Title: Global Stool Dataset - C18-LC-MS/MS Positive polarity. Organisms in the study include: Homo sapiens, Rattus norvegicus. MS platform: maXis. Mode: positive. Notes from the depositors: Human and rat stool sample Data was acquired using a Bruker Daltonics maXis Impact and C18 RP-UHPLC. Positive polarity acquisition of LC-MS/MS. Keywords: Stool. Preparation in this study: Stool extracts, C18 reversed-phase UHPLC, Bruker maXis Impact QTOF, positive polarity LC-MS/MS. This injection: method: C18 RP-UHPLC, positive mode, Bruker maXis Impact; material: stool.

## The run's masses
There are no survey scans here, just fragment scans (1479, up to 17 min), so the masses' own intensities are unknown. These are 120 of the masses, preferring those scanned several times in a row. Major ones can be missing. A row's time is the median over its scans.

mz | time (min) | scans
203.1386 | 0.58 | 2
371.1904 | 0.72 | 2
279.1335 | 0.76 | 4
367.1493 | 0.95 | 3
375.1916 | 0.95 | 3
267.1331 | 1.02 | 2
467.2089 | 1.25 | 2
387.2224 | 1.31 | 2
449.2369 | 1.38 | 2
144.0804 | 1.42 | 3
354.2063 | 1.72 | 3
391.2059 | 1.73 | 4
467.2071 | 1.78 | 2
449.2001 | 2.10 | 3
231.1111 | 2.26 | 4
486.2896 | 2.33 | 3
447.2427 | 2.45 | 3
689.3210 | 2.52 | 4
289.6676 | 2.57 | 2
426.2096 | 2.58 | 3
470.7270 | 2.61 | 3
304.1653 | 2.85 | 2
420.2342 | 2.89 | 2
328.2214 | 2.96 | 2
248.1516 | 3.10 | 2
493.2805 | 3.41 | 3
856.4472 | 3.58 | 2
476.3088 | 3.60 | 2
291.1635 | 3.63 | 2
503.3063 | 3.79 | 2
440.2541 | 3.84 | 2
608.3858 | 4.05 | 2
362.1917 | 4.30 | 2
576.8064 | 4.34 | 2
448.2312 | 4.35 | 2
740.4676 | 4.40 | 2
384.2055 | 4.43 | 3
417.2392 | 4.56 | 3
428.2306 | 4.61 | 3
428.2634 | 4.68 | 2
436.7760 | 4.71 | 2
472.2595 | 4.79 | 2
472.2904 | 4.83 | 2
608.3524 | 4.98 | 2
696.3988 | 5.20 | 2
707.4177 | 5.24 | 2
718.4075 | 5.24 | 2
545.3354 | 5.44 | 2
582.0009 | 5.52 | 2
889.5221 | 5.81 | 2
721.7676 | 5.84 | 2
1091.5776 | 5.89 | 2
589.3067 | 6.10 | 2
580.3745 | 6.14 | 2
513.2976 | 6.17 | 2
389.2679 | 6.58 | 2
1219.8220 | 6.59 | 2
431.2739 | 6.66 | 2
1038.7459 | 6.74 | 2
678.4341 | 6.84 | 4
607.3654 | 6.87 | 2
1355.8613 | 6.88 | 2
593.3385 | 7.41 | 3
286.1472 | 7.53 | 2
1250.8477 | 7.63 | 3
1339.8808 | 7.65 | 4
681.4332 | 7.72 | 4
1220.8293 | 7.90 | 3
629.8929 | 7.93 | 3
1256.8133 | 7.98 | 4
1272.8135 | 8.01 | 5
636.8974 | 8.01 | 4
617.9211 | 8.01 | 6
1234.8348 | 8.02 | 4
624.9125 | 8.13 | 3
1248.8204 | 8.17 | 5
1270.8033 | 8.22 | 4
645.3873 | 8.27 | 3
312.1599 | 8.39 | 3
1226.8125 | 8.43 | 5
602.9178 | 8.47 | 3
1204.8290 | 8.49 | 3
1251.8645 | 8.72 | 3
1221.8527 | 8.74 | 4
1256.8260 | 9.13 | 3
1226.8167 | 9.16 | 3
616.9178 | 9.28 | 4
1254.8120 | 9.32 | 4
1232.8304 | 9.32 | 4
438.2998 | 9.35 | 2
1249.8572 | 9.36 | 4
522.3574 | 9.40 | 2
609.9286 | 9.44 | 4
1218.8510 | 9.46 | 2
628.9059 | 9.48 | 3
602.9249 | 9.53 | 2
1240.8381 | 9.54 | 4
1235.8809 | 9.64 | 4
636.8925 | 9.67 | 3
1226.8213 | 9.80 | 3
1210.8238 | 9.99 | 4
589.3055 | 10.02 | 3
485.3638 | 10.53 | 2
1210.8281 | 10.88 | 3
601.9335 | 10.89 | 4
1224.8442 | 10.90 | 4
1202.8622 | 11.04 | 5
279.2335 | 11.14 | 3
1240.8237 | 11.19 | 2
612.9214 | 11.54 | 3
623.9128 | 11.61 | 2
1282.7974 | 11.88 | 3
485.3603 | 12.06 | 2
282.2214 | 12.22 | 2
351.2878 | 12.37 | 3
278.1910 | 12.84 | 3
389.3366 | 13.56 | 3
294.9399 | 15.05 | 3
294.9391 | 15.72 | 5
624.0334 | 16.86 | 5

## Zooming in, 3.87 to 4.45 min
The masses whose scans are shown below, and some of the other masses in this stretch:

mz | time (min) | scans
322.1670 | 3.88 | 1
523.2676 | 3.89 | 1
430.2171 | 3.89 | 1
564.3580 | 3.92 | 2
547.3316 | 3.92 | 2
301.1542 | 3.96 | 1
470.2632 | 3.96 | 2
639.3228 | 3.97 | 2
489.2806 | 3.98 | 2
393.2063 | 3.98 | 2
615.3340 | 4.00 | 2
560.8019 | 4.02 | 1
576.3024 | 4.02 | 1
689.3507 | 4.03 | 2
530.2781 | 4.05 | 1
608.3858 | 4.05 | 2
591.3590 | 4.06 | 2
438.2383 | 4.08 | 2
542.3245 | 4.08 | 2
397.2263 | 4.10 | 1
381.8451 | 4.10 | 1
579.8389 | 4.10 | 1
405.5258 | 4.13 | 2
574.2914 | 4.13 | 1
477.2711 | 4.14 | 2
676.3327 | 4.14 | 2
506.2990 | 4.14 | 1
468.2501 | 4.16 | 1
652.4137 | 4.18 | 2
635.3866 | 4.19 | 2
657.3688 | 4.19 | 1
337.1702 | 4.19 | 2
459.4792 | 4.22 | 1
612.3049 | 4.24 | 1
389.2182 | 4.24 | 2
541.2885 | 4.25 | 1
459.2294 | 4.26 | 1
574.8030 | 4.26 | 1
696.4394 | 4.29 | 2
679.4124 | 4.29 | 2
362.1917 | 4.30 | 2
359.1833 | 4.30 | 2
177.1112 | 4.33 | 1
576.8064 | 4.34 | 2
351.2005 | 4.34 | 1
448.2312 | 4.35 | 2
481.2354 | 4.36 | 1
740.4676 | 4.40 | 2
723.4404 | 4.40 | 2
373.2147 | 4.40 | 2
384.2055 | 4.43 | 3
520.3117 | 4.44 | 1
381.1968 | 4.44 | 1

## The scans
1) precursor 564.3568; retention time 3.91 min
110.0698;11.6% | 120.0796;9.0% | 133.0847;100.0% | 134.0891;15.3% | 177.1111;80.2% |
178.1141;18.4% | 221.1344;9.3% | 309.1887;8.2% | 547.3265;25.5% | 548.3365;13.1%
[M+NH4]+ of C24H50O13, probably dodecaethylene glycol, OCCOCCOCCOCCOCCOCCOCCOCCOCCOCCOCCOCCO. Likely class: Organooxygen compounds.
Peak assignments: 133.0847: C6H13O3+ (piece *CCOCCOCCO); 177.1111: C8H17O4+ (piece *CCOCCOCCOCCO); 221.1344: C17H17+; 309.1887: C14H29O7+ (piece *CCOCCOCCOCCOCCOCCOCCO); 547.3265: C24H51O13+
Candidates for C24H50O13 [M+NH4]+, with the chance of each: dodecaethylene glycol, OCCOCCOCCOCCOCCOCCOCCOCCOCCOCCOCCOCCO: 78%; other: 22%

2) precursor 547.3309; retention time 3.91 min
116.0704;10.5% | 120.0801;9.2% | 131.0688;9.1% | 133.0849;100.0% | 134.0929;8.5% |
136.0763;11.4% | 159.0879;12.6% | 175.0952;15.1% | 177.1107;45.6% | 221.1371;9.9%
Elutes with scan 1, and the two masses fit one molecule, C24H50O13, as [M+NH4]+ there and [M+H]+ here. [M+H]+ of C24H50O13, probably dodecaethylene glycol, OCCOCCOCCOCCOCCOCCOCCOCCOCCOCCOCCOCCO.
Peak assignments: 131.0688: C6H11O3+; 133.0849: C6H13O3+ (piece *CCOCCOCCO); 175.0952: C8H15O4+; 177.1107: C8H17O4+ (piece *CCOCCOCCOCCO); 221.1371: C10H21O5+ (piece *CCOCCOCCOCCOCCO)
Candidates for C24H50O13 [M+H]+, with the chance of each: dodecaethylene glycol, OCCOCCOCCOCCOCCOCCOCCOCCOCCOCCOCCOCCO: 85%; other: 15%

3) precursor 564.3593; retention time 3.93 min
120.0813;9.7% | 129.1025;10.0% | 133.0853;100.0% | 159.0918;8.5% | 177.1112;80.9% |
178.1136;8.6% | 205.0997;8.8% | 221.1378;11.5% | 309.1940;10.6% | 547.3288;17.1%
[M+NH4]+ of C24H50O13, probably dodecaethylene glycol, OCCOCCOCCOCCOCCOCCOCCOCCOCCOCCOCCOCCO. Likely class: Organooxygen compounds.
Peak assignments: 133.0853: C6H13O3+ (piece *CCOCCOCCO); 177.1112: C8H17O4+ (piece *CCOCCOCCOCCO); 205.0997: C16H13+; 221.1378: C10H21O5+ (piece *CCOCCOCCOCCOCCO); 547.3288: C24H51O13+
Candidates for C24H50O13 [M+NH4]+, with the chance of each: dodecaethylene glycol, OCCOCCOCCOCCOCCOCCOCCOCCOCCOCCOCCOCCO: 81%; other: 19%

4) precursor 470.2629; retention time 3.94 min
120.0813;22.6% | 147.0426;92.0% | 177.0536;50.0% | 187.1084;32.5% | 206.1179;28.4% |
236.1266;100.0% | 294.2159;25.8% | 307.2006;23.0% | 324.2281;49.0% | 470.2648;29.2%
C26H36N3O5+; most likely C26H35N3O5 as [M+H]+. No structure assigned. A better scan would help confirm this.
Peak assignments: 120.0813: C8H10N+; 177.0536: C10H9O3+; 187.1084: C8H15N2O3+; 206.1179: C12H16NO2+; 294.2159: C16H28N3O2+; 307.2006: C17H27N2O3+; 324.2281: C17H30N3O3+; 470.2648: C26H36N3O5+ (precursor)

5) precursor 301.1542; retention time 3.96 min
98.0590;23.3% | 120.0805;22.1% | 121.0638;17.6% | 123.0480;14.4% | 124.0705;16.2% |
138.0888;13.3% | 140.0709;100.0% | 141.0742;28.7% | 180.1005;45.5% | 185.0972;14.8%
Best ion formula, uncertain: C17H21N2O3+. A better scan would help confirm this.
Peak assignments: 98.0590: C5H8NO+; 120.0805: C8H10N+; 121.0638: C8H9O+; 140.0709: C7H10NO2+; 180.1005: C10H14NO2+; 185.0972: C13H13O+

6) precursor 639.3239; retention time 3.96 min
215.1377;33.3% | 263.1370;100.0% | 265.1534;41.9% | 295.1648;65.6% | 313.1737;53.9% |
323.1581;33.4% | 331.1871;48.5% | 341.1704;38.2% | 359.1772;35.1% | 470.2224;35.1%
C30H47N4O11+; most likely C30H46N4O11 as [M+H]+. No structure assigned. Likely class: Carboxylic acids and derivatives. A better scan would help confirm this.
Peak assignments: 215.1377: C10H19N2O3+; 295.1648: C15H23N2O4+
Candidates for C30H46N4O11 [M+H]+, with the chance of each: CC(C)CC(NC(=O)C(NCC(=O)C(O)C(O)C(O)CO)C(C)O)C(=O)NC(Cc1ccccc1)C(=O)N1CCCC1C(=O)O (in silico): 16%; other: 84%

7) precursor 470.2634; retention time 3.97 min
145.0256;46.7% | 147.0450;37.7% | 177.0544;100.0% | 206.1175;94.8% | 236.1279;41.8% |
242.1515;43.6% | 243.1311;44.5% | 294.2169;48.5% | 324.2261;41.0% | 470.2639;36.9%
Best ion formula, uncertain: C26H36N3O5+.
Peak assignments: 145.0256: C4H5N2O4+; 147.0450: C9H7O2+; 177.0544: C10H9O3+; 206.1175: C12H16NO2+; 236.1279: C13H18NO3+; 243.1311: C11H19N2O4+; 294.2169: C16H28N3O2+; 324.2261: C17H30N3O3+; 470.2639: C26H36N3O5+ (precursor)

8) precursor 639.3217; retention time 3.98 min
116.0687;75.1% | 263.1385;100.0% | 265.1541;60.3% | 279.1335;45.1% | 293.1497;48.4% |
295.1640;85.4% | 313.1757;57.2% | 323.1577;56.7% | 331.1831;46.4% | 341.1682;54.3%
C30H47N4O11+; most likely C30H46N4O11 as [M+H]+. No structure assigned.
Peak assignments: 263.1385: C14H19N2O3+; 265.1541: C14H21N2O3+; 279.1335: C14H19N2O4+; 293.1497: C15H21N2O4+; 313.1757: C15H25N2O5+
Candidates for C30H46N4O11 [M+H]+, with the chance of each: CC(C)CC(NC(=O)C(NCC(=O)C(O)C(O)C(O)CO)C(C)O)C(=O)NC(Cc1ccccc1)C(=O)N1CCCC1C(=O)O (in silico): 18%; other: 82%

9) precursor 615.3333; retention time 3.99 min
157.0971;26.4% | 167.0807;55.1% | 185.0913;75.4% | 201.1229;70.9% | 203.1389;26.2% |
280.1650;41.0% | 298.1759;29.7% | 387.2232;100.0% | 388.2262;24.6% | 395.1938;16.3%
C27H47N6O10+; most likely C27H46N6O10 as [M+H]+. No structure assigned.
Peak assignments: 157.0971: C7H13N2O2+; 167.0807: C8H11N2O2+; 185.0913: C8H13N2O3+; 201.1229: C9H17N2O3+; 203.1389: C9H19N2O3+; 280.1650: C14H22N3O3+; 298.1759: C14H24N3O4+

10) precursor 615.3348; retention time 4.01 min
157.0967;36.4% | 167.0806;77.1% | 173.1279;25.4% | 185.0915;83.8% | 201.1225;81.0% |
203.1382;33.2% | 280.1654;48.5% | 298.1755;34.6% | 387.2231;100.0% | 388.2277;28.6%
C27H47N6O10+; most likely C27H46N6O10 as [M+H]+. No structure assigned. Likely class: Polypeptides.
Peak assignments: 157.0967: C7H13N2O2+; 167.0806: C8H11N2O2+; 173.1279: C8H17N2O2+; 185.0915: C8H13N2O3+; 201.1225: C9H17N2O3+; 203.1382: C9H19N2O3+; 280.1654: C14H22N3O3+

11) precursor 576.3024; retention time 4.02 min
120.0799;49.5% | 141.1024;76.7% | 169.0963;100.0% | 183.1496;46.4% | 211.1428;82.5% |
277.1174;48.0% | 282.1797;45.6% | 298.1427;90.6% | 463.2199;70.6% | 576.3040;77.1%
C28H42N5O8+; most likely C28H41N5O8 as [M+H]+. No structure assigned. A better scan would help confirm this.
Peak assignments: 120.0799: C8H10N+; 141.1024: C7H13N2O+; 169.0963: C8H13N2O2+; 183.1496: C10H19N2O+; 211.1428: C11H19N2O2+; 576.3040: C28H42N5O8+ (precursor)

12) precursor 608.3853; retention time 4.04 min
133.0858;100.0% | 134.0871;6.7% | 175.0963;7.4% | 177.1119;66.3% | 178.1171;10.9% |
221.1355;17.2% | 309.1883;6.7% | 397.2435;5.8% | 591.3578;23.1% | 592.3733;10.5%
[M+NH4]+ of C26H54O14, probably HO-PEG13-OH, OCCOCCOCCOCCOCCOCCOCCOCCOCCOCCOCCOCCOCCO. Likely class: Organooxygen compounds.
Peak assignments: 133.0858: C6H13O3+ (piece *CCOCCOCCO); 175.0963: C8H15O4+; 177.1119: C8H17O4+ (piece *CCOCCOCCOCCO); 591.3578: C26H55O14+
Candidates for C26H54O14 [M+NH4]+, with the chance of each: HO-PEG13-OH, OCCOCCOCCOCCOCCOCCOCCOCCOCCOCCOCCOCCOCCO: 81%; other: 19%

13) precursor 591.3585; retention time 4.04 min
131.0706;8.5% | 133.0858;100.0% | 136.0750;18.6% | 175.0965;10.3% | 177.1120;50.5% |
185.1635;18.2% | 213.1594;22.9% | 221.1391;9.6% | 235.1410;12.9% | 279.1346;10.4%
Elutes with scan 12, and the two masses fit one molecule, C26H54O14, as [M+NH4]+ there and [M+H]+ here. [M+H]+ of C26H54O14, probably HO-PEG13-OH, OCCOCCOCCOCCOCCOCCOCCOCCOCCOCCOCCOCCOCCO. Likely class: Organooxygen compounds.
Peak assignments: 131.0706: C6H11O3+; 133.0858: C6H13O3+ (piece *CCOCCOCCO); 175.0965: C8H15O4+; 177.1120: C8H17O4+ (piece *CCOCCOCCOCCO); 221.1391: C10H21O5+ (piece *CCOCCOCCOCCOCCO); 279.1346: C19H19O2+
Candidates for C26H54O14 [M+H]+, with the chance of each: HO-PEG13-OH, OCCOCCOCCOCCOCCOCCOCCOCCOCCOCCOCCOCCOCCO: 85%; other: 15%

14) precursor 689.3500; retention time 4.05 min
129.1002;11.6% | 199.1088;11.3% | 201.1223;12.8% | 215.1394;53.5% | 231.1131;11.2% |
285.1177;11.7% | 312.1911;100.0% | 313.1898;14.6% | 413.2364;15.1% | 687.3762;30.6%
C33H49N6O10+; most likely C33H48N6O10 as [M+H]+. No structure assigned. Likely class: Polypeptides. A better scan would help confirm this.
Peak assignments: 199.1088: C9H15N2O3+; 201.1223: C9H17N2O3+; 215.1394: C10H19N2O3+; 231.1131: C13H15N2O2+
Candidates for C33H48N6O10 [M+H]+, with the chance of each: CC(C)C(NC(=O)C1CCCN1C(=O)C1CCCN1C(=O)C(NC(=O)C(Cc1ccccc1)NC(=O)C(N)CCC(=O)O)C(C)O)C(=O)O (in silico): 17%; other: 83%

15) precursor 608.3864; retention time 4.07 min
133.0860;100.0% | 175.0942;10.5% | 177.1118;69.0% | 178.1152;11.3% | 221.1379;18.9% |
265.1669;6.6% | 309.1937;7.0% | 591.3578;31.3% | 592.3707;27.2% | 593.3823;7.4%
[M+NH4]+ of C26H54O14, probably HO-PEG13-OH, OCCOCCOCCOCCOCCOCCOCCOCCOCCOCCOCCOCCOCCO. Likely class: Organooxygen compounds.
Peak assignments: 133.0860: C6H13O3+ (piece *CCOCCOCCO); 177.1118: C8H17O4+ (piece *CCOCCOCCOCCO); 221.1379: C10H21O5+ (piece *CCOCCOCCOCCOCCO); 591.3578: C26H55O14+
Candidates for C26H54O14 [M+NH4]+, with the chance of each: HO-PEG13-OH, OCCOCCOCCOCCOCCOCCOCCOCCOCCOCCOCCOCCOCCO: 71%; other: 29%

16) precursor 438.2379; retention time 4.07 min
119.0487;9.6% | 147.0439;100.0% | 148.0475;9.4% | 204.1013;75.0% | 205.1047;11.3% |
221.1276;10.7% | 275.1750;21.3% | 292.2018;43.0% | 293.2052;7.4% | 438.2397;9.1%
[M+H]+ of C25H31N3O4, probably Dicoumaroyl Spermidine, O=C(C=Cc1ccc(O)cc1)NCCCCNCCCNC(=O)C=Cc1ccc(O)cc1.
Peak assignments: 119.0487: C8H7O+ (piece *C=Cc1ccc(O)cc1); 147.0439: C9H7O2+ coumaroyl acylium; 204.1013: C12H14NO2+ (piece *CCCNC(=O)C=Cc1ccc(O)cc1); 221.1276: C12H17N2O2+ (piece *NCCCNC(=O)C=Cc1ccc(O)cc1); 275.1750: C16H23N2O2+; 292.2018: C16H26N3O2+; 438.2397: C25H32N3O4+ (precursor)
Candidates for C25H31N3O4 [M+H]+, with the chance of each: Dicoumaroyl Spermidine, O=C(C=Cc1ccc(O)cc1)NCCCCNCCCNC(=O)C=Cc1ccc(O)cc1: 74%; O=C1CC(c2ccc(O)cc2)NCCCN(C(=O)C=Cc2ccc(O)cc2)CCCCN1: 7%; other: 19%

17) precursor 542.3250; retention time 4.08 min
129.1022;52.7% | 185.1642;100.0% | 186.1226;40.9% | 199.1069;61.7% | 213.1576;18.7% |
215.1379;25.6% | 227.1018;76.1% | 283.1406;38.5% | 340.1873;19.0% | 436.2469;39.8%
C25H44N5O8+; most likely C25H43N5O8 as [M+H]+. No structure assigned. A better scan would help confirm this.
Peak assignments: 129.1022: C6H13N2O+; 185.1642: C10H21N2O+; 186.1226: C8H16N3O2+; 199.1069: C9H15N2O3+; 215.1379: C10H19N2O3+; 227.1018: C10H15N2O4+; 340.1873: C16H26N3O5+; 436.2469: C22H34N3O6+

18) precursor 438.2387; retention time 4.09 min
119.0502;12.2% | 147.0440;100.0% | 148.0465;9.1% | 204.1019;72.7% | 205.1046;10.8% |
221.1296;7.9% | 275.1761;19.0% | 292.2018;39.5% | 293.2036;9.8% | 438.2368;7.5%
[M+H]+ of C25H31N3O4, probably Dicoumaroyl Spermidine, O=C(C=Cc1ccc(O)cc1)NCCCCNCCCNC(=O)C=Cc1ccc(O)cc1.
Peak assignments: 119.0502: C8H7O+ (piece *C=Cc1ccc(O)cc1); 147.0440: C9H7O2+ coumaroyl acylium; 204.1019: C12H14NO2+ (piece *CCCNC(=O)C=Cc1ccc(O)cc1); 221.1296: C12H17N2O2+ (piece *NCCCNC(=O)C=Cc1ccc(O)cc1); 292.2018: C16H26N3O2+; 438.2368: C25H32N3O4+ (precursor)
Candidates for C25H31N3O4 [M+H]+, with the chance of each: Dicoumaroyl Spermidine, O=C(C=Cc1ccc(O)cc1)NCCCCNCCCNC(=O)C=Cc1ccc(O)cc1: 78%; O=C1CC(c2ccc(O)cc2)NCCCN(C(=O)C=Cc2ccc(O)cc2)CCCCN1: 7%; other: 15%

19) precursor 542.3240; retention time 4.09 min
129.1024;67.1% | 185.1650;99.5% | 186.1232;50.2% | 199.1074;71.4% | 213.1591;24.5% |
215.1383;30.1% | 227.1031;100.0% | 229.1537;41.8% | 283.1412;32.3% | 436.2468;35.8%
C25H44N5O8+; most likely C25H43N5O8 as [M+H]+. No structure assigned. A better scan would help confirm this.
Peak assignments: 129.1024: C6H13N2O+; 185.1650: C10H21N2O+; 186.1232: C8H16N3O2+; 199.1074: C9H15N2O3+; 213.1591: C11H21N2O2+; 215.1383: C10H19N2O3+; 227.1031: C10H15N2O4+; 229.1537: C11H21N2O3+; 436.2468: C22H34N3O6+

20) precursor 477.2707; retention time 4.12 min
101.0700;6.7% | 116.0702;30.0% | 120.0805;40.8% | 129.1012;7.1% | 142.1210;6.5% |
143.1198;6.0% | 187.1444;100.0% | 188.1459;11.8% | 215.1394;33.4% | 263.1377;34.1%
C24H37N4O6+; most likely C24H36N4O6 as [M+H]+. No structure assigned.
Peak assignments: 101.0700: C4H9N2O+; 116.0702: C5H10NO2+; 120.0805: C8H10N+; 129.1012: C6H13N2O+; 187.1444: C9H19N2O2+; 215.1394: C10H19N2O3+
Candidates for C24H36N4O6 [M+H]+, with the chance of each: CCC(C)C(NC(=O)C(N)C(C)O)C(=O)NC(Cc1ccccc1)C(=O)N1CCCC1C(=O)O (in silico): 13%; CC(C)CC(NC(=O)C(N)C(C)O)C(=O)NC(Cc1ccccc1)C(=O)N1CCCC1C(=O)O (in silico): 8%; other: 79%

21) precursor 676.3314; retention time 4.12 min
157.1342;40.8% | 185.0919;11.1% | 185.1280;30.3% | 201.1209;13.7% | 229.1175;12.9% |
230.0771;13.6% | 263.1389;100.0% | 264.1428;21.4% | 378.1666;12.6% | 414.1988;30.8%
C31H46N7O10+; most likely C31H45N7O10 as [M+H]+. No structure assigned.
Peak assignments: 157.1342: C8H17N2O+; 185.0919: C8H13N2O3+; 185.1280: C9H17N2O2+; 263.1389: C14H19N2O3+

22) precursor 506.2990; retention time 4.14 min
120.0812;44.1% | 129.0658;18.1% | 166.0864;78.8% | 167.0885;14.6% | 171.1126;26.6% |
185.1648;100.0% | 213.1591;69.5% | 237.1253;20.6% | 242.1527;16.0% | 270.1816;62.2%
C25H40N5O6+; most likely C25H39N5O6 as [M+H]+. No structure assigned. Likely class: Polypeptides.
Peak assignments: 120.0812: C8H10N+; 129.0658: C5H9N2O2+; 166.0864: C9H12NO2+; 171.1126: C8H15N2O2+; 185.1648: C10H21N2O+; 213.1591: C11H21N2O2+; 270.1816: C13H24N3O3+

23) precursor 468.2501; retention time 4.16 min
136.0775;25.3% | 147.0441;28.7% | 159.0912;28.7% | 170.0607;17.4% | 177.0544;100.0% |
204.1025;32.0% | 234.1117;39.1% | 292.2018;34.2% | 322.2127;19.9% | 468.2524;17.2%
[M+H]+ of C26H33N3O5; a weak lead is COc1cc(C=CC(=O)NCCCCNCCCNC(=O)C=Cc2ccc(O)cc2)ccc1O or something close to it.
Peak assignments: 136.0775: C8H10NO+; 147.0441: C9H7O2+; 159.0912: C10H11N2+; 170.0607: C11H8NO+; 177.0544: C10H9O3+; 204.1025: C12H14NO2+; 234.1117: C13H16NO3+; 292.2018: C16H26N3O2+; 468.2524: C26H34N3O5+ (precursor)
Candidates for C26H33N3O5 [M+H]+, with the chance of each: COc1cc(C=CC(=O)NCCCCNCCCNC(=O)C=Cc2ccc(O)cc2)ccc1O: 6%; COc1cc(C=CC(=O)NCCCNCCCCNC(=O)C=Cc2ccc(O)cc2)ccc1O: 5%; COc1cc(C=CC(=O)N(CCCCN)CCCNC(=O)C=Cc2ccc(O)cc2)ccc1O: 4%; COc1cc(C=CC(=O)N(CCCN)CCCCNC(=O)C=Cc2ccc(O)cc2)ccc1O: 4%; COc1cc(C=CC(=O)NCCCN(CCCCN)C(=O)C=Cc2ccc(O)cc2)ccc1O: 3%; other: 78%

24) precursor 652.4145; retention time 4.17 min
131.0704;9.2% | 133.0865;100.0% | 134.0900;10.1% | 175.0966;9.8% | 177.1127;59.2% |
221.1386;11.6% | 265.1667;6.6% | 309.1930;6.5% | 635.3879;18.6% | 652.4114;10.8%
Tentatively HO-PEG14-OH, OCCOCCOCCOCCOCCOCCOCCOCCOCCOCCOCCOCCOCCOCCO (C28H58O15, [M+NH4]+). A better scan would help confirm this.
Peak assignments: 131.0704: C6H11O3+; 133.0865: C6H13O3+; 175.0966: C8H15O4+; 177.1127: C8H17O4+; 221.1386: C10H21O5+; 635.3879: C28H59O15+; 652.4114: C28H62NO15+ (precursor)
Candidates for C28H58O15 [M+NH4]+, with the chance of each: HO-PEG14-OH, OCCOCCOCCOCCOCCOCCOCCOCCOCCOCCOCCOCCOCCOCCO: 55%; other: 45%

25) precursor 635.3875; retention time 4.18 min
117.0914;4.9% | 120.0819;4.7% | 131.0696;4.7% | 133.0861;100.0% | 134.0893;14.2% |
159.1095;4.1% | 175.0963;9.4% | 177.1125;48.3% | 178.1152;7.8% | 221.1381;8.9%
Comes out with scan 24, and the two masses fit one molecule, C28H58O15, as [M+NH4]+ there and [M+H]+ here. Tentatively HO-PEG14-OH, OCCOCCOCCOCCOCCOCCOCCOCCOCCOCCOCCOCCOCCOCCO (C28H58O15, [M+H]+). Likely class: Organooxygen compounds.
Peak assignments: 117.0914: C6H13O2+; 131.0696: C6H11O3+; 133.0861: C6H13O3+; 175.0963: C8H15O4+; 177.1125: C8H17O4+; 221.1381: C10H21O5+
Candidates for C28H58O15 [M+H]+, with the chance of each: HO-PEG14-OH, OCCOCCOCCOCCOCCOCCOCCOCCOCCOCCOCCOCCOCCOCCO: 56%; other: 44%

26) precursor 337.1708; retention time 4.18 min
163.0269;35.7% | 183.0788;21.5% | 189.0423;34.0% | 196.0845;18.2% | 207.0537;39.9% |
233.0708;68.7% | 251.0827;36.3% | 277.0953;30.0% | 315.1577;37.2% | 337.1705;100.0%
Likely calcium adduct ion: CaC17H29O4+.

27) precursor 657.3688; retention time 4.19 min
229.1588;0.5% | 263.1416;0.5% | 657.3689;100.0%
Appears at about the same time as scan 24, and together they fit one molecule, C28H58O15, as [M+NH4]+ there and [M+Na]+ here. [M+Na]+ of C28H58O15, probably HO-PEG14-OH, OCCOCCOCCOCCOCCOCCOCCOCCOCCOCCOCCOCCOCCOCCO. Another ion of the same compound would help confirm this.

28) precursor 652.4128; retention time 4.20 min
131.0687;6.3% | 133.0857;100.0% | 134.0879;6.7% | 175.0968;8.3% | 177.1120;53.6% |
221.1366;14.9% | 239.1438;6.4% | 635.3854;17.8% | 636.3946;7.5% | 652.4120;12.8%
Comes out with scan 27, and together they fit one molecule, C28H58O15, as [M+Na]+ there and [M+NH4]+ here. Tentatively HO-PEG14-OH, OCCOCCOCCOCCOCCOCCOCCOCCOCCOCCOCCOCCOCCOCCO (C28H58O15, [M+NH4]+). A better scan would help confirm this.
Peak assignments: 131.0687: C6H11O3+; 133.0857: C6H13O3+; 175.0968: C8H15O4+; 177.1120: C8H17O4+; 221.1366: C10H21O5+; 239.1438: C17H19O+; 635.3854: C28H59O15+; 652.4120: C28H62NO15+ (precursor)
Candidates for C28H58O15 [M+NH4]+, with the chance of each: HO-PEG14-OH, OCCOCCOCCOCCOCCOCCOCCOCCOCCOCCOCCOCCOCCOCCO: 64%; other: 36%

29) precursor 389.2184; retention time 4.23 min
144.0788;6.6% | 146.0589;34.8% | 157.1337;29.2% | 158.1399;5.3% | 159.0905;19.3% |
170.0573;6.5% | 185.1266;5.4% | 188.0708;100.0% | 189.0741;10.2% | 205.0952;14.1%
[M+H]+ of C20H28N4O4; a weak lead is CC(C)CC(NC(=O)C(C)N)C(=O)NC(Cc1c[nH]c2ccccc12)C(=O)O or something close to it. A better scan would help confirm this.
Peak assignments: 146.0589: C9H8NO+; 157.1337: C8H17N2O+; 159.0905: C10H11N2+; 185.1266: C9H17N2O2+; 188.0708: C11H10NO2+
Candidates for C20H28N4O4 [M+H]+, with the chance of each: CC(C)CC(NC(=O)C(C)N)C(=O)NC(Cc1c[nH]c2ccccc12)C(=O)O: 28%; CCC(C)C(NC(=O)C(C)N)C(=O)NC(Cc1c[nH]c2ccccc12)C(=O)O: 4%; other: 68%

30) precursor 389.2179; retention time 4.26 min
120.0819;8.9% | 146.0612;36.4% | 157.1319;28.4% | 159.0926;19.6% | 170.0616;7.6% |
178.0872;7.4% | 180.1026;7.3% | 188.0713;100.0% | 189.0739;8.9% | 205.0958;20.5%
[M+H]+ of C20H28N4O4; a weak lead is CC(C)CC(NC(=O)C(C)N)C(=O)NC(Cc1c[nH]c2ccccc12)C(=O)O or something close to it.
Peak assignments: 120.0819: C8H10N+; 146.0612: C9H8NO+; 157.1319: C8H17N2O+; 159.0926: C10H11N2+; 170.0616: C11H8NO+; 178.0872: C10H12NO2+; 180.1026: C10H14NO2+; 188.0713: C11H10NO2+; 205.0958: C11H13N2O2+
Candidates for C20H28N4O4 [M+H]+, with the chance of each: CC(C)CC(NC(=O)C(C)N)C(=O)NC(Cc1c[nH]c2ccccc12)C(=O)O: 30%; CCC(C)C(NC(=O)C(C)N)C(=O)NC(Cc1c[nH]c2ccccc12)C(=O)O: 4%; other: 66%

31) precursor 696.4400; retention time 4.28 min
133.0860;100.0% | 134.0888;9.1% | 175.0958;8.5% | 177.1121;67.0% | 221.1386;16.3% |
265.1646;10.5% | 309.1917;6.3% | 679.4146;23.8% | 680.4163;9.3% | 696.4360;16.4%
Tentatively HO-PEG15-OH, OCCOCCOCCOCCOCCOCCOCCOCCOCCOCCOCCOCCOCCOCCOCCO (C30H62O16, [M+NH4]+). Likely class: Organooxygen compounds.
Peak assignments: 133.0860: C6H13O3+; 175.0958: C8H15O4+; 177.1121: C8H17O4+; 221.1386: C10H21O5+; 265.1646: C12H25O6+; 309.1917: C14H29O7+; 679.4146: C30H63O16+; 696.4360: C30H66NO16+ (precursor)
Candidates for C30H62O16 [M+NH4]+, with the chance of each: HO-PEG15-OH, OCCOCCOCCOCCOCCOCCOCCOCCOCCOCCOCCOCCOCCOCCOCCO: 70%; other: 30%

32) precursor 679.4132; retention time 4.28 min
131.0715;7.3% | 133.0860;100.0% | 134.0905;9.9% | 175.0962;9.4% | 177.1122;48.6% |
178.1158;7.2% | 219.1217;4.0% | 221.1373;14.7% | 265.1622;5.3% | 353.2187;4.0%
Appears at about the same time as scan 31, and the two masses fit one molecule, C30H62O16, as [M+NH4]+ there and [M+H]+ here. Tentatively HO-PEG15-OH, OCCOCCOCCOCCOCCOCCOCCOCCOCCOCCOCCOCCOCCOCCOCCO (C30H62O16, [M+H]+). Likely class: Organooxygen compounds.
Peak assignments: 131.0715: C6H11O3+; 133.0860: C6H13O3+; 175.0962: C8H15O4+; 177.1122: C8H17O4+; 219.1217: C10H19O5+; 221.1373: C10H21O5+; 265.1622: C12H25O6+; 353.2187: C16H33O8+
Candidates for C30H62O16 [M+H]+, with the chance of each: HO-PEG15-OH, OCCOCCOCCOCCOCCOCCOCCOCCOCCOCCOCCOCCOCCOCCOCCO: 59%; other: 41%

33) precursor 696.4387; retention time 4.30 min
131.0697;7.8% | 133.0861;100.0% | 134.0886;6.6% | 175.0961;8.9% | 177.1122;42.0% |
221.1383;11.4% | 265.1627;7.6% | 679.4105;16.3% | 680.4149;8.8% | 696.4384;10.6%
Tentatively HO-PEG15-OH, OCCOCCOCCOCCOCCOCCOCCOCCOCCOCCOCCOCCOCCOCCOCCO (C30H62O16, [M+NH4]+).
Peak assignments: 131.0697: C6H11O3+; 133.0861: C6H13O3+; 175.0961: C8H15O4+; 177.1122: C8H17O4+; 221.1383: C10H21O5+; 265.1627: C12H25O6+; 679.4105: C30H63O16+; 696.4384: C30H66NO16+ (precursor)
Candidates for C30H62O16 [M+NH4]+, with the chance of each: HO-PEG15-OH, OCCOCCOCCOCCOCCOCCOCCOCCOCCOCCOCCOCCOCCOCCOCCO: 70%; other: 30%

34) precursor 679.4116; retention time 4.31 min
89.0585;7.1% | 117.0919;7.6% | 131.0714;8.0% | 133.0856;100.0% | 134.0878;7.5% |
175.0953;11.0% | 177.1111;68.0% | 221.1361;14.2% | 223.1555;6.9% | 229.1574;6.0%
Elutes with scan 31, and the two masses fit one molecule, C30H62O16, as [M+NH4]+ there and [M+H]+ here. Tentatively HO-PEG15-OH, OCCOCCOCCOCCOCCOCCOCCOCCOCCOCCOCCOCCOCCOCCOCCO (C30H62O16, [M+H]+).
Peak assignments: 89.0585: C4H9O2+; 117.0919: C6H13O2+; 131.0714: C6H11O3+; 133.0856: C6H13O3+; 175.0953: C8H15O4+; 177.1111: C8H17O4+; 221.1361: C10H21O5+; 223.1555: C10H23O5+; 229.1574: C16H21O+
Candidates for C30H62O16 [M+H]+, with the chance of each: HO-PEG15-OH, OCCOCCOCCOCCOCCOCCOCCOCCOCCOCCOCCOCCOCCOCCOCCO: 56%; other: 44%

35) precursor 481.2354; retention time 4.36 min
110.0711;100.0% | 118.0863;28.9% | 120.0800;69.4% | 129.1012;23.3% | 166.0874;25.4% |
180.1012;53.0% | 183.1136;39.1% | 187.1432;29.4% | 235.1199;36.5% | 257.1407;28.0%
Best ion formula, uncertain: C27H33N2O6+. Another ion of the same compound would help confirm this.
Peak assignments: 118.0863: C5H12NO2+; 120.0800: C8H10N+; 129.1012: C6H13N2O+; 166.0874: C9H12NO2+; 180.1012: C10H14NO2+; 183.1136: C9H15N2O2+; 187.1432: C9H19N2O2+

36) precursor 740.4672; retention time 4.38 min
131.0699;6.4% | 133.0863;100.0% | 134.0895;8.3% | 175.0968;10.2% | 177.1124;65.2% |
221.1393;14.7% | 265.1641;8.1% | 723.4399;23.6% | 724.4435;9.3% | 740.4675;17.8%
[M+NH4]+ of C32H66O17; probably HO-PEG16-OH, OCCOCCOCCOCCOCCOCCOCCOCCOCCOCCOCCOCCOCCOCCOCCOCCO or a near isomer.
Peak assignments: 131.0699: C6H11O3+; 133.0863: C6H13O3+; 175.0968: C8H15O4+; 177.1124: C8H17O4+; 221.1393: C10H21O5+; 265.1641: C12H25O6+; 723.4399: C32H67O17+; 740.4675: C32H70NO17+ (precursor)
Candidates for C32H66O17 [M+NH4]+, with the chance of each: HO-PEG16-OH, OCCOCCOCCOCCOCCOCCOCCOCCOCCOCCOCCOCCOCCOCCOCCOCCO: 40%; other: 60%

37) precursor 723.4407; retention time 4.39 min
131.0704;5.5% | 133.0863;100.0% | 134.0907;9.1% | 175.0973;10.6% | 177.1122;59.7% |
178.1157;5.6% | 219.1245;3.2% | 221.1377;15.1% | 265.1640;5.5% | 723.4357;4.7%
Elutes with scan 36, and the two masses fit one molecule, C32H66O17, as [M+NH4]+ there and [M+H]+ here. Tentatively HO-PEG16-OH, OCCOCCOCCOCCOCCOCCOCCOCCOCCOCCOCCOCCOCCOCCOCCOCCO (C32H66O17, [M+H]+). A better scan would help confirm this.
Peak assignments: 131.0704: C6H11O3+; 133.0863: C6H13O3+; 175.0973: C8H15O4+; 177.1122: C8H17O4+; 221.1377: C10H21O5+; 265.1640: C12H25O6+; 723.4357: C32H67O17+ (precursor)
Candidates for C32H66O17 [M+H]+, with the chance of each: HO-PEG16-OH, OCCOCCOCCOCCOCCOCCOCCOCCOCCOCCOCCOCCOCCOCCOCCOCCO: 51%; other: 49%

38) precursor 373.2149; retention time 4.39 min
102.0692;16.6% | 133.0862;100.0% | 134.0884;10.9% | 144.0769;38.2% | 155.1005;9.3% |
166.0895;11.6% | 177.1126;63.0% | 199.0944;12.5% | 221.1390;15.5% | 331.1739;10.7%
Best ion formula, uncertain: C21H29N2O4+. A better scan would help confirm this.
Peak assignments: 199.0944: C10H15O4+

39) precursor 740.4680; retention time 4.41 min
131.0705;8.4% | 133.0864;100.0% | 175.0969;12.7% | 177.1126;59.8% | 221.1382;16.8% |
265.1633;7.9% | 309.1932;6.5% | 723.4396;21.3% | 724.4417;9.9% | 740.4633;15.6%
[M+NH4]+ of C32H66O17; probably HO-PEG16-OH, OCCOCCOCCOCCOCCOCCOCCOCCOCCOCCOCCOCCOCCOCCOCCOCCO or a near isomer.
Peak assignments: 131.0705: C6H11O3+; 133.0864: C6H13O3+; 175.0969: C8H15O4+; 177.1126: C8H17O4+; 221.1382: C10H21O5+; 265.1633: C12H25O6+; 723.4396: C32H67O17+; 740.4633: C32H70NO17+ (precursor)
Candidates for C32H66O17 [M+NH4]+, with the chance of each: HO-PEG16-OH, OCCOCCOCCOCCOCCOCCOCCOCCOCCOCCOCCOCCOCCOCCOCCOCCO: 40%; other: 60%

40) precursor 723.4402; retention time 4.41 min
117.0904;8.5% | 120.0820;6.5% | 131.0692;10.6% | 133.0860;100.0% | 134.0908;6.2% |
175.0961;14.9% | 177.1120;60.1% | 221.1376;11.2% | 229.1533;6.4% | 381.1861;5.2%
Comes out with scan 36, and the two masses fit one molecule, C32H66O17, as [M+NH4]+ there and [M+H]+ here. [M+H]+ of C32H66O17, probably HO-PEG16-OH, OCCOCCOCCOCCOCCOCCOCCOCCOCCOCCOCCOCCOCCOCCOCCOCCO. Likely class: Organooxygen compounds.
Peak assignments: 117.0904: C6H13O2+; 131.0692: C6H11O3+; 133.0860: C6H13O3+ (piece *CCOCCOCCO); 175.0961: C8H15O4+; 177.1120: C8H17O4+ (piece *CCOCCOCCOCCO); 221.1376: C10H21O5+ (piece *CCOCCOCCOCCOCCO); 381.1861: C27H25O2+
Candidates for C32H66O17 [M+H]+, with the chance of each: HO-PEG16-OH, OCCOCCOCCOCCOCCOCCOCCOCCOCCOCCOCCOCCOCCOCCOCCOCCO: 85%; other: 15%

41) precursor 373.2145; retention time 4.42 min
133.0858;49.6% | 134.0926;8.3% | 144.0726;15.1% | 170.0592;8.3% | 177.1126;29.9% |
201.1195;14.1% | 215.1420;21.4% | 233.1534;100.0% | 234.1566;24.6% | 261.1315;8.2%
Best ion formula, uncertain: C21H29N2O4+. A better scan would help confirm this.
Peak assignments: 170.0592: C11H8NO+; 215.1420: C15H19O+; 233.1534: C15H21O2+

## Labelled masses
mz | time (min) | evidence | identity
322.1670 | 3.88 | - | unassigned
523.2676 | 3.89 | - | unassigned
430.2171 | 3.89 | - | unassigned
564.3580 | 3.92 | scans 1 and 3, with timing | probably [M+NH4]+ of the molecule that gives 547.3316 (likely dodecaethylene glycol), usually a lab contaminant
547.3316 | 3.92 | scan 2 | likely dodecaethylene glycol, C24H50O13 [M+H]+, usually a lab contaminant
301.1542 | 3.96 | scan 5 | tentatively C17H21N2O3+
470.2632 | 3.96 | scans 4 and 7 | probably C26H35N3O5 [M+H]+
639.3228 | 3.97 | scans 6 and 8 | probably C30H46N4O11 [M+H]+
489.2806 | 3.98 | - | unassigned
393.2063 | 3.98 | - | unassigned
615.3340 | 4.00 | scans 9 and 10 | probably C27H46N6O10 [M+H]+
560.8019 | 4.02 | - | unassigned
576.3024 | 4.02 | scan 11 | probably C28H41N5O8 [M+H]+
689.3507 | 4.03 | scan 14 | probably C33H48N6O10 [M+H]+
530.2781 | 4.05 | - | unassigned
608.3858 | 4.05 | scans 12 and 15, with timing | probably [M+NH4]+ of the molecule that gives 591.3590 (likely HO-PEG13-OH), usually a lab contaminant
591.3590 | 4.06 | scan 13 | likely HO-PEG13-OH, C26H54O14 [M+H]+, usually a lab contaminant
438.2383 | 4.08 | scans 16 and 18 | likely Dicoumaroyl Spermidine, C25H31N3O4 [M+H]+
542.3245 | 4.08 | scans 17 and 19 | probably C25H43N5O8 [M+H]+
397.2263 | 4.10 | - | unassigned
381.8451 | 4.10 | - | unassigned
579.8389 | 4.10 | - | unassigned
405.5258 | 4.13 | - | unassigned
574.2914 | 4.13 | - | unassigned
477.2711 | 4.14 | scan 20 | probably C24H36N4O6 [M+H]+
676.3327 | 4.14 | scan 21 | probably C31H45N7O10 [M+H]+
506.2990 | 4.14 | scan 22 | probably C25H39N5O6 [M+H]+
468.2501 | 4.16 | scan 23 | tentatively COc1cc(C=CC(=O)NCCCCNCCCNC(=O)C=Cc2ccc(O)cc2)ccc1O or an isomer, C26H33N3O5 [M+H]+
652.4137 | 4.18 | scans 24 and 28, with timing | probably [M+NH4]+ of the molecule that gives 657.3688 (likely HO-PEG14-OH), usually a lab contaminant
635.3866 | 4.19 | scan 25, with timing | probably [M+H]+ of the molecule that gives 657.3688 (likely HO-PEG14-OH), usually a lab contaminant
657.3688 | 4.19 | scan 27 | likely HO-PEG14-OH, C28H58O15 [M+Na]+, usually a lab contaminant
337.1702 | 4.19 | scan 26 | probably a calcium adduct ion, in a PEG-type series, so probably a contaminant
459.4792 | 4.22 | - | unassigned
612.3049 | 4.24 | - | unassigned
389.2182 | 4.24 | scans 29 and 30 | tentatively CC(C)CC(NC(=O)C(C)N)C(=O)NC(Cc1c[nH]c2ccccc12)C(=O)O or an isomer, C20H28N4O4 [M+H]+
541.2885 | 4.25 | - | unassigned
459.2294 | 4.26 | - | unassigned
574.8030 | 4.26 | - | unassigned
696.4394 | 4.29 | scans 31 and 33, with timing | probably [M+NH4]+ of the molecule that gives 679.4124 (tentatively HO-PEG15-OH), usually a lab contaminant
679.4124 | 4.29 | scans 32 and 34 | tentatively HO-PEG15-OH, C30H62O16 [M+H]+, usually a lab contaminant
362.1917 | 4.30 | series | probably a PEG-type polymer or detergent, in a series 44.026 Da apart in neutral mass
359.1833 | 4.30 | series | probably a PEG-type polymer or detergent, in a series 44.026 Da apart in neutral mass
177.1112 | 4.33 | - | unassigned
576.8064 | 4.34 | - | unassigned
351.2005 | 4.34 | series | probably a PEG-type polymer or detergent, in a series 44.026 Da apart in neutral mass
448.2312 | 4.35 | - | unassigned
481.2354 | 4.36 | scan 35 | tentatively C27H33N2O6+
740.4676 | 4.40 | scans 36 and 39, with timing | probably [M+NH4]+ of the molecule that gives 723.4404 (likely HO-PEG16-OH), usually a lab contaminant
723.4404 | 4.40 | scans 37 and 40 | likely HO-PEG16-OH, C32H66O17 [M+H]+, usually a lab contaminant
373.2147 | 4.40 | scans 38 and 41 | tentatively C21H29N2O4+
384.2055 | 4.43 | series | probably a PEG-type polymer or detergent, in a series 44.026 Da apart in neutral mass
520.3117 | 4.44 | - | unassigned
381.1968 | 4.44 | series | probably a PEG-type polymer or detergent, in a series 44.026 Da apart in neutral mass

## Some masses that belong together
- At 3.92 min, 2 masses probably come from one molecule, likely dodecaethylene glycol (C24H50O13), usually a lab contaminant: 547.3316 [M+H]+ and 564.3580 [M+NH4]+.
- At 4.06 min, 2 masses probably come from one molecule, likely HO-PEG13-OH (C26H54O14), usually a lab contaminant: 591.3590 [M+H]+ and 608.3858 [M+NH4]+.
- At 4.19 min, 3 masses probably come from one molecule, likely HO-PEG14-OH (C28H58O15), usually a lab contaminant: 657.3688 [M+Na]+, 635.3866 [M+H]+ and 652.4137 [M+NH4]+.
- At 4.29 min, 2 masses probably come from one molecule, tentatively HO-PEG15-OH (C30H62O16), usually a lab contaminant: 679.4124 [M+H]+ and 696.4394 [M+NH4]+.
- At 4.40 min, 2 masses probably come from one molecule, likely HO-PEG16-OH (C32H66O17), usually a lab contaminant: 723.4404 [M+H]+ and 740.4676 [M+NH4]+.